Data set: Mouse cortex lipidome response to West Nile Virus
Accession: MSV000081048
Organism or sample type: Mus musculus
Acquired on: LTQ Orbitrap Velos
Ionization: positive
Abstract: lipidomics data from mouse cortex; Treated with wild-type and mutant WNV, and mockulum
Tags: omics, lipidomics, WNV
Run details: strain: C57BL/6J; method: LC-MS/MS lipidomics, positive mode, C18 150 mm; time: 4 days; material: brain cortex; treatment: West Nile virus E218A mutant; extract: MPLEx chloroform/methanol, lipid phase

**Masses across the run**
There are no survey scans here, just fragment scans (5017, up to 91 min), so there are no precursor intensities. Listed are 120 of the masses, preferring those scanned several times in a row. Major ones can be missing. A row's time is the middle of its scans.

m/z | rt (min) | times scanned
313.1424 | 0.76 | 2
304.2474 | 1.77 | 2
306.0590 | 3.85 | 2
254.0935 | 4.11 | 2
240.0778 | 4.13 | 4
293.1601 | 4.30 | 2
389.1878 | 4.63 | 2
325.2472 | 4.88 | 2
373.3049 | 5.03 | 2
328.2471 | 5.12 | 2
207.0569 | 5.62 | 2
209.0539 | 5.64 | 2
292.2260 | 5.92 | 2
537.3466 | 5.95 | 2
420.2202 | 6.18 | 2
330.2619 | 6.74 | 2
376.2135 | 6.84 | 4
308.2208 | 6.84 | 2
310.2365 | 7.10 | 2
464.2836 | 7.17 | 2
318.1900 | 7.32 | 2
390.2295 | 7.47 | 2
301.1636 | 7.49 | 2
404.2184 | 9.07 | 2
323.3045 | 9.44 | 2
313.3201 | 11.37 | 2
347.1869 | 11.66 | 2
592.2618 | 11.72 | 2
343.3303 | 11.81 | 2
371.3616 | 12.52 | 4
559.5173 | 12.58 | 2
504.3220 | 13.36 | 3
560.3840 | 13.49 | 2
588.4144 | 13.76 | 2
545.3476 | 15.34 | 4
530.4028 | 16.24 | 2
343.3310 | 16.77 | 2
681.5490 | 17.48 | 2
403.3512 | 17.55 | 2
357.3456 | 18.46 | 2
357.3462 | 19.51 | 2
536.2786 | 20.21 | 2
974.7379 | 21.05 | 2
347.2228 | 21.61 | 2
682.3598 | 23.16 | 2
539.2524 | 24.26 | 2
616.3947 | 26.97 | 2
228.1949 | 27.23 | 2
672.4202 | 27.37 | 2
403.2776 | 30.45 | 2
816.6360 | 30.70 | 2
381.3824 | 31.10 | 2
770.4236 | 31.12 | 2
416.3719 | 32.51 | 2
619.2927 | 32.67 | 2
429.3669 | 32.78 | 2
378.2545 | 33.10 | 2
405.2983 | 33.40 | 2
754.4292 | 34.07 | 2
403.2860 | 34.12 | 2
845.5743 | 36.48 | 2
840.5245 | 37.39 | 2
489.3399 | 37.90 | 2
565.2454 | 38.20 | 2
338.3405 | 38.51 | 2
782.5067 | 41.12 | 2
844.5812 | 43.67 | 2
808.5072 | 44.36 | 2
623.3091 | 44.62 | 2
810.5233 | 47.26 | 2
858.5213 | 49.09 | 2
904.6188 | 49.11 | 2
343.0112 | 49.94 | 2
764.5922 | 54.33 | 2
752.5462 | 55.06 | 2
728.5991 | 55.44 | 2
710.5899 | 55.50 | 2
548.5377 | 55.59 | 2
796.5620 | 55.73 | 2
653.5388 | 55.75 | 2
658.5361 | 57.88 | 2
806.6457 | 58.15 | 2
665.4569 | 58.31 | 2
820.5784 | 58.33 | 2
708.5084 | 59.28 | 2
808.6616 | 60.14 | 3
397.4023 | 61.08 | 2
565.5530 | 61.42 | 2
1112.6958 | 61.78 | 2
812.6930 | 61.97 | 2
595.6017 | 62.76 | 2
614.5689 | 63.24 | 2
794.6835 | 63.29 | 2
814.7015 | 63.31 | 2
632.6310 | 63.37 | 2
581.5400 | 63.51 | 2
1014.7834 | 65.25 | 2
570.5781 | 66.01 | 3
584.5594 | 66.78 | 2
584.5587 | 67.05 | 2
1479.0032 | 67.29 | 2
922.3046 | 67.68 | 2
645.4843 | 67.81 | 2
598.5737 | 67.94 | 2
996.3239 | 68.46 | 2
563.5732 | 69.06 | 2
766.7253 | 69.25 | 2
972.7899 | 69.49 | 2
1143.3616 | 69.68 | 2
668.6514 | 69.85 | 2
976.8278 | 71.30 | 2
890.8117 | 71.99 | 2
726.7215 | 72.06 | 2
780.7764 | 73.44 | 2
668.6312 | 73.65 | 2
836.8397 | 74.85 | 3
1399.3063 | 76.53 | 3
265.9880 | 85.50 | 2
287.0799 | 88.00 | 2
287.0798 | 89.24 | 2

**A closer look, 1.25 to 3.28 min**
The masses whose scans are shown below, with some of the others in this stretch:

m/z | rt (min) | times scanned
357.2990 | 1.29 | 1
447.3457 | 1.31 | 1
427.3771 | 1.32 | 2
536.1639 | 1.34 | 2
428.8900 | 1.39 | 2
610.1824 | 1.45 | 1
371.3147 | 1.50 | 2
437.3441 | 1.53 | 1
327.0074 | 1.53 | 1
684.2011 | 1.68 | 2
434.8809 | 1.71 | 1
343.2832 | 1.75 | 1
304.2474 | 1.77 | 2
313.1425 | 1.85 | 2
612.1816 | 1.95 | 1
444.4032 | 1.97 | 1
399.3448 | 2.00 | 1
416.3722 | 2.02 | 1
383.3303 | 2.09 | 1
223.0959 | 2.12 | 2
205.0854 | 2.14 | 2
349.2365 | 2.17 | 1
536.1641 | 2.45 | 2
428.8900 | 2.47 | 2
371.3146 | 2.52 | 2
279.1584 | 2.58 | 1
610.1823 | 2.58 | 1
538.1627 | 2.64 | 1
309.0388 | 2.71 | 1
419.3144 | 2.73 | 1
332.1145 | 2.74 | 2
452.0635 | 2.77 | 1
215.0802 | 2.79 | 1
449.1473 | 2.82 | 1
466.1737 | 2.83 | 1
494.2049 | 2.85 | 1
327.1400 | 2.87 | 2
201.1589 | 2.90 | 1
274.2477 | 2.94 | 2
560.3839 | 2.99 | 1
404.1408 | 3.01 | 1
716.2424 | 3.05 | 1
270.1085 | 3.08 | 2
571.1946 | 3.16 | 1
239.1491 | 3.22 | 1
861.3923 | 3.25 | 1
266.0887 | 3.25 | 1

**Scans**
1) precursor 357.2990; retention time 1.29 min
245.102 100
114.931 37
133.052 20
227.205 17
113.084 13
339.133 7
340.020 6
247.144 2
Ion formula C21H41O4+; adduct and structure open. A better scan would help confirm this. Some main peaks are unassigned, so the spectrum may be mixed.

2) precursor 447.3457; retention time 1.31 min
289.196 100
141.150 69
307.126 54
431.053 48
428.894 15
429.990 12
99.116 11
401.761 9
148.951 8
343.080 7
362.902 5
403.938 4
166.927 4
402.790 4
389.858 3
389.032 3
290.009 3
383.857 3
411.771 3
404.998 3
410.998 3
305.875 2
Best ion formula, uncertain: C28H47O4+. A better scan would help confirm this. Some main peaks are unassigned, so the spectrum may be mixed.

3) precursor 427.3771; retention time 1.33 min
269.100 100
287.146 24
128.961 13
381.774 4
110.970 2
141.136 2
Ion formula C26H51O4+; adduct and structure open. A better scan would help confirm this. Some main peaks are unassigned, so the spectrum may be mixed.

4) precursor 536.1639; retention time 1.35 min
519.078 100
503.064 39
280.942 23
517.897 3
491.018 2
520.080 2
Likely siloxane background ion. A better scan would help confirm this. Estimated probability 0.93.

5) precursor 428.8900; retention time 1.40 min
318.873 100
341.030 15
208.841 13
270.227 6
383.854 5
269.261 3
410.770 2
Ion formula C9H16Cl6O4P+; adduct and structure open. A better scan would help confirm this.

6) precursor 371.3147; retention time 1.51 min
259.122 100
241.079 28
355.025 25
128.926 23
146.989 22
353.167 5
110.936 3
Best ion formula, uncertain: C22H43O4+. A better scan would help confirm this. Some main peaks are unassigned, so the spectrum may be mixed.

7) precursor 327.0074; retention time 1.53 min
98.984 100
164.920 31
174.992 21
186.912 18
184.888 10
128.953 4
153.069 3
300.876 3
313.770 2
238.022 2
Best ion formula, uncertain: C9H19Cl3O4P+. Estimated probability 0.57. Likely class: Organic phosphoric acids and derivatives.
Candidates for C9H18Cl3O4P [M+H]+, with the chance of each: Tris(1-chloro-2-propyl)phosphate, CC(CCl)OP(=O)(OC(C)CCl)OC(C)CCl: 20%; not listed: 80%

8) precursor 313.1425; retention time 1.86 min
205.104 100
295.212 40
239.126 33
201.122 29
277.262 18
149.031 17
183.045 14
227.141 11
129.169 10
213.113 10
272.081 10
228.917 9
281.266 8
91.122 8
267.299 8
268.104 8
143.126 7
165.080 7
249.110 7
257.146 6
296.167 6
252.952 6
Best ion formula, uncertain: C19H21O4+. A better scan would help confirm this. Some main peaks are unassigned, so the spectrum may be mixed.

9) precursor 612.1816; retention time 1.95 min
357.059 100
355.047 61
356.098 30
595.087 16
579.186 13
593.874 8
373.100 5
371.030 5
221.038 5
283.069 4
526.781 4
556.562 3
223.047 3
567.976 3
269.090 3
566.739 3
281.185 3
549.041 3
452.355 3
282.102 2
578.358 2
Likely siloxane background ion. A better scan would help confirm this. Estimated probability 0.87.

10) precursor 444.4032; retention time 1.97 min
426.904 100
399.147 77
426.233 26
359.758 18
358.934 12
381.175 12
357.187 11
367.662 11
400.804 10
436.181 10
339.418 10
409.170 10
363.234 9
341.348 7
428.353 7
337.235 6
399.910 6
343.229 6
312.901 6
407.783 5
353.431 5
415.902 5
Best ion formula, uncertain: C26H54NO4+. A better scan would help confirm this. Some main peaks are unassigned, so the spectrum may be mixed.

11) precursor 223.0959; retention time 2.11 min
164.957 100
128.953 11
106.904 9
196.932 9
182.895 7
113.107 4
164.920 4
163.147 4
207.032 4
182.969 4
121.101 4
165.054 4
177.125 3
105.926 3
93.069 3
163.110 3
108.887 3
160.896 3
Best ion formula, uncertain: C12H15O4+. This ion alone may not settle the call. Some main peaks are unassigned, so the spectrum may be mixed.

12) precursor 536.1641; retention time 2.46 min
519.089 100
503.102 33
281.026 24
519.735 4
Likely siloxane background ion. A better scan would help confirm this. Estimated probability 0.93.

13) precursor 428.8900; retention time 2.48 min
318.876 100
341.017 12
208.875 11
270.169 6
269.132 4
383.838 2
[M+H]+ of C9H15Cl6O4P, probably Tris(1,3-dichloro-2-propyl) phosphate, O=P(OC(CCl)CCl)(OC(CCl)CCl)OC(CCl)CCl. Estimated probability 0.75. Likely class: Organic phosphoric acids and derivatives. A better scan would help confirm this.
Candidates for C9H15Cl6O4P [M+H]+, with the chance of each: Tris(1,3-dichloro-2-propyl) phosphate, O=P(OC(CCl)CCl)(OC(CCl)CCl)OC(CCl)CCl: 75%; not listed: 25%

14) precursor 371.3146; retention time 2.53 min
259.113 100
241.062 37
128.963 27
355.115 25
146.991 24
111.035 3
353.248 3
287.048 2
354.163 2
Best ion formula, uncertain: C22H43O4+. A better scan would help confirm this. Some main peaks are unassigned, so the spectrum may be mixed.

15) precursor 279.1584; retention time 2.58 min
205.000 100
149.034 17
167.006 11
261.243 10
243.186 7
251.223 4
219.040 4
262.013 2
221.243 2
Best ion formula, uncertain: C16H23O4+. A better scan would help confirm this. Some main peaks are unassigned, so the spectrum may be mixed.

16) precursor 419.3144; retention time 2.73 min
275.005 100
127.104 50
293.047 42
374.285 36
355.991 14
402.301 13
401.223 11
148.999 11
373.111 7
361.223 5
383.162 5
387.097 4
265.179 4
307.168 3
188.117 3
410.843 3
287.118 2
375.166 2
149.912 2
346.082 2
Best ion formula, uncertain: C26H43O4+. A better scan would help confirm this. Some main peaks are unassigned, so the spectrum may be mixed.

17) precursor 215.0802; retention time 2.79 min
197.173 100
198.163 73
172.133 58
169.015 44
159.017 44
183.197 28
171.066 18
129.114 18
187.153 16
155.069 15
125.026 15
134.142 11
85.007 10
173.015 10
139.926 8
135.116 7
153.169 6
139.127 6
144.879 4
Mass differences fit C4H8 to 159.017.

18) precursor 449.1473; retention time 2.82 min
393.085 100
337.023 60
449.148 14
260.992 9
Best ion formula, uncertain: C19H31O8P2+. A better scan would help confirm this. Estimated probability 0.71.
Fragment ions: 449.148 C19H31O8P2+ precursor; 393.085 C15H23O8P2+; 337.023 C11H15O8P2+; 260.992 C5H11O8P2+
Candidates for C19H30O8P2 [M+H]+, with the chance of each: CC(C)(C)c1ccc(OP2(=O)OCC3(COP(=O)(O)OC3)CO2)c(C(C)(C)C)c1: 32%; not listed: 68%

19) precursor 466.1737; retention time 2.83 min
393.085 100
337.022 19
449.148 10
Best ion formula, uncertain: C19H34NO8P2+. This ion alone may not settle the call. Estimated probability 0.58.
Fragment ions: 449.148 C19H31O8P2+; 393.085 C15H23O8P2+; 337.022 C11H15O8P2+

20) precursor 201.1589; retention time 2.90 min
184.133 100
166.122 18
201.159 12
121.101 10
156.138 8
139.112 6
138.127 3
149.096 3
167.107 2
Tentatively decanediamide, NC(=O)CCCCCCCCC(N)=O or a related isomer (C10H20N2O2, [M+H]+). Estimated probability 0.50. Likely class: Fatty Acyls.
Fragment ions: 201.159 C10H21N2O2+ precursor; 184.133 C10H18NO2+; 166.122 C10H16NO+; 156.138 C9H18NO+; 139.112 C9H15O+; 121.101 C9H13+
Candidates for C10H20N2O2 [M+H]+, with the chance of each: decanediamide, NC(=O)CCCCCCCCC(N)=O: 38%; 2-methylnonanediamide, CC(CCCCCCC(N)=O)C(N)=O: 3%; not listed: 59%

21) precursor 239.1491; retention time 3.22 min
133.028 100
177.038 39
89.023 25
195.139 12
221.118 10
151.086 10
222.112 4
Best ion formula, uncertain: C10H23O6+. A better scan would help confirm this. Some main peaks are unassigned, so the spectrum may be mixed.

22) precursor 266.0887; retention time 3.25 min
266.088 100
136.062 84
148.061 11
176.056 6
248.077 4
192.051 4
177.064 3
[M+H]+ of C10H11N5O4; best candidate, uncertain: Adenosine dialdehyde, Nc1ncnc2c1ncn2C(C=O)OC(C=O)CO. Estimated probability 0.54. Likely class: Imidazopyrimidines.
Fragment ions: 266.088 C10H12N5O4+ precursor; 248.077 C10H10N5O3+; 192.051 C7H6N5O2+; 176.056 C7H6N5O+; 148.061 C6H6N5+; 136.062 C5H6N5+
Candidates for C10H11N5O4 [M+H]+, with the chance of each: Adenosine dialdehyde, Nc1ncnc2c1ncn2C(C=O)OC(C=O)CO: 54%; 5'-dehydroadenosine, Nc1ncnc2c1ncn2C1OC(C=O)C(O)C1O: 10%; not listed: 36%

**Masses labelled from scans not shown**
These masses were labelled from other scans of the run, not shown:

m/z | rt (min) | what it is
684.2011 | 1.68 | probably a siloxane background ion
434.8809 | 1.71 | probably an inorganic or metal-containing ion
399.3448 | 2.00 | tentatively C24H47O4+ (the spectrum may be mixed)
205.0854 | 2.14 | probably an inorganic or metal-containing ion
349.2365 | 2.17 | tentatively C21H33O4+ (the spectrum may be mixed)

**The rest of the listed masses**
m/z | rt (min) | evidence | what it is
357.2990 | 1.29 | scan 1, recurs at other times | probably C21H41O4+ (the spectrum may be mixed) (perhaps background, or a peak's tail)
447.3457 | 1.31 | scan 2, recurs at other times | tentatively C28H47O4+ (the spectrum may be mixed) (perhaps background, or a peak's tail)
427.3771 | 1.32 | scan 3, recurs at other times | probably C26H51O4+ (the spectrum may be mixed) (perhaps background, or a peak's tail)
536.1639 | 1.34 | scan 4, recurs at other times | probably a siloxane background ion (perhaps background, or a peak's tail)
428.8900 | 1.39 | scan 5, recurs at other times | probably C9H16Cl6O4P+ (perhaps background, or a peak's tail)
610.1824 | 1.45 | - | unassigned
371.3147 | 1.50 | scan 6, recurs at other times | tentatively C22H43O4+ (the spectrum may be mixed) (perhaps background, or a peak's tail)
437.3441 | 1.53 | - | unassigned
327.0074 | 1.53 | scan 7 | tentatively C9H19Cl3O4P+
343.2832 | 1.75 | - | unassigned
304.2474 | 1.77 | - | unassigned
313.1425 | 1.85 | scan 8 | tentatively C19H21O4+ (the spectrum may be mixed)
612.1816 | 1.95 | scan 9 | probably a siloxane background ion
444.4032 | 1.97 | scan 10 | tentatively C26H54NO4+ (the spectrum may be mixed)
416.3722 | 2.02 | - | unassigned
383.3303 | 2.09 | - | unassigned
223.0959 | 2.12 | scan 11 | tentatively C12H15O4+ (the spectrum may be mixed)
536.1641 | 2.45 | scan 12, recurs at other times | probably a siloxane background ion (perhaps background, or a peak's tail)
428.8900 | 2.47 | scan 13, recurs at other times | likely Tris(1,3-dichloro-2-propyl) phosphate, C9H15Cl6O4P [M+H]+, usually a lab contaminant (perhaps background, or a peak's tail)
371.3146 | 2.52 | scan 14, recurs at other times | tentatively C22H43O4+ (the spectrum may be mixed) (perhaps background, or a peak's tail)
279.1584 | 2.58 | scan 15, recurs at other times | tentatively C16H23O4+ (the spectrum may be mixed) (perhaps background, or a peak's tail)
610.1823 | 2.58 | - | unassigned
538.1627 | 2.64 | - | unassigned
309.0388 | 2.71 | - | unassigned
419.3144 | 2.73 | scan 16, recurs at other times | tentatively C26H43O4+ (the spectrum may be mixed) (perhaps background, or a peak's tail)
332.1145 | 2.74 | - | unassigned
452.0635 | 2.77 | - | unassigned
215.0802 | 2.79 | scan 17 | unassigned
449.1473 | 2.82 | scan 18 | tentatively C19H31O8P2+
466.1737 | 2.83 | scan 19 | tentatively C19H34NO8P2+
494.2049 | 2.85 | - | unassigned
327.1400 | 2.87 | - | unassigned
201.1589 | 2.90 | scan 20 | tentatively decanediamide or an isomer, C10H20N2O2 [M+H]+
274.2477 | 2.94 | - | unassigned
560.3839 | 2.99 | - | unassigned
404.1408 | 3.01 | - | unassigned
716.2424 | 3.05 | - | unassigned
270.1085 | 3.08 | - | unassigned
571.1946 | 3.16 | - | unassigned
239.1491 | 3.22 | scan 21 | tentatively C10H23O6+ (the spectrum may be mixed)
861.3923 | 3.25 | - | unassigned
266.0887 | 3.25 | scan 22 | tentatively Adenosine dialdehyde, C10H11N5O4 [M+H]+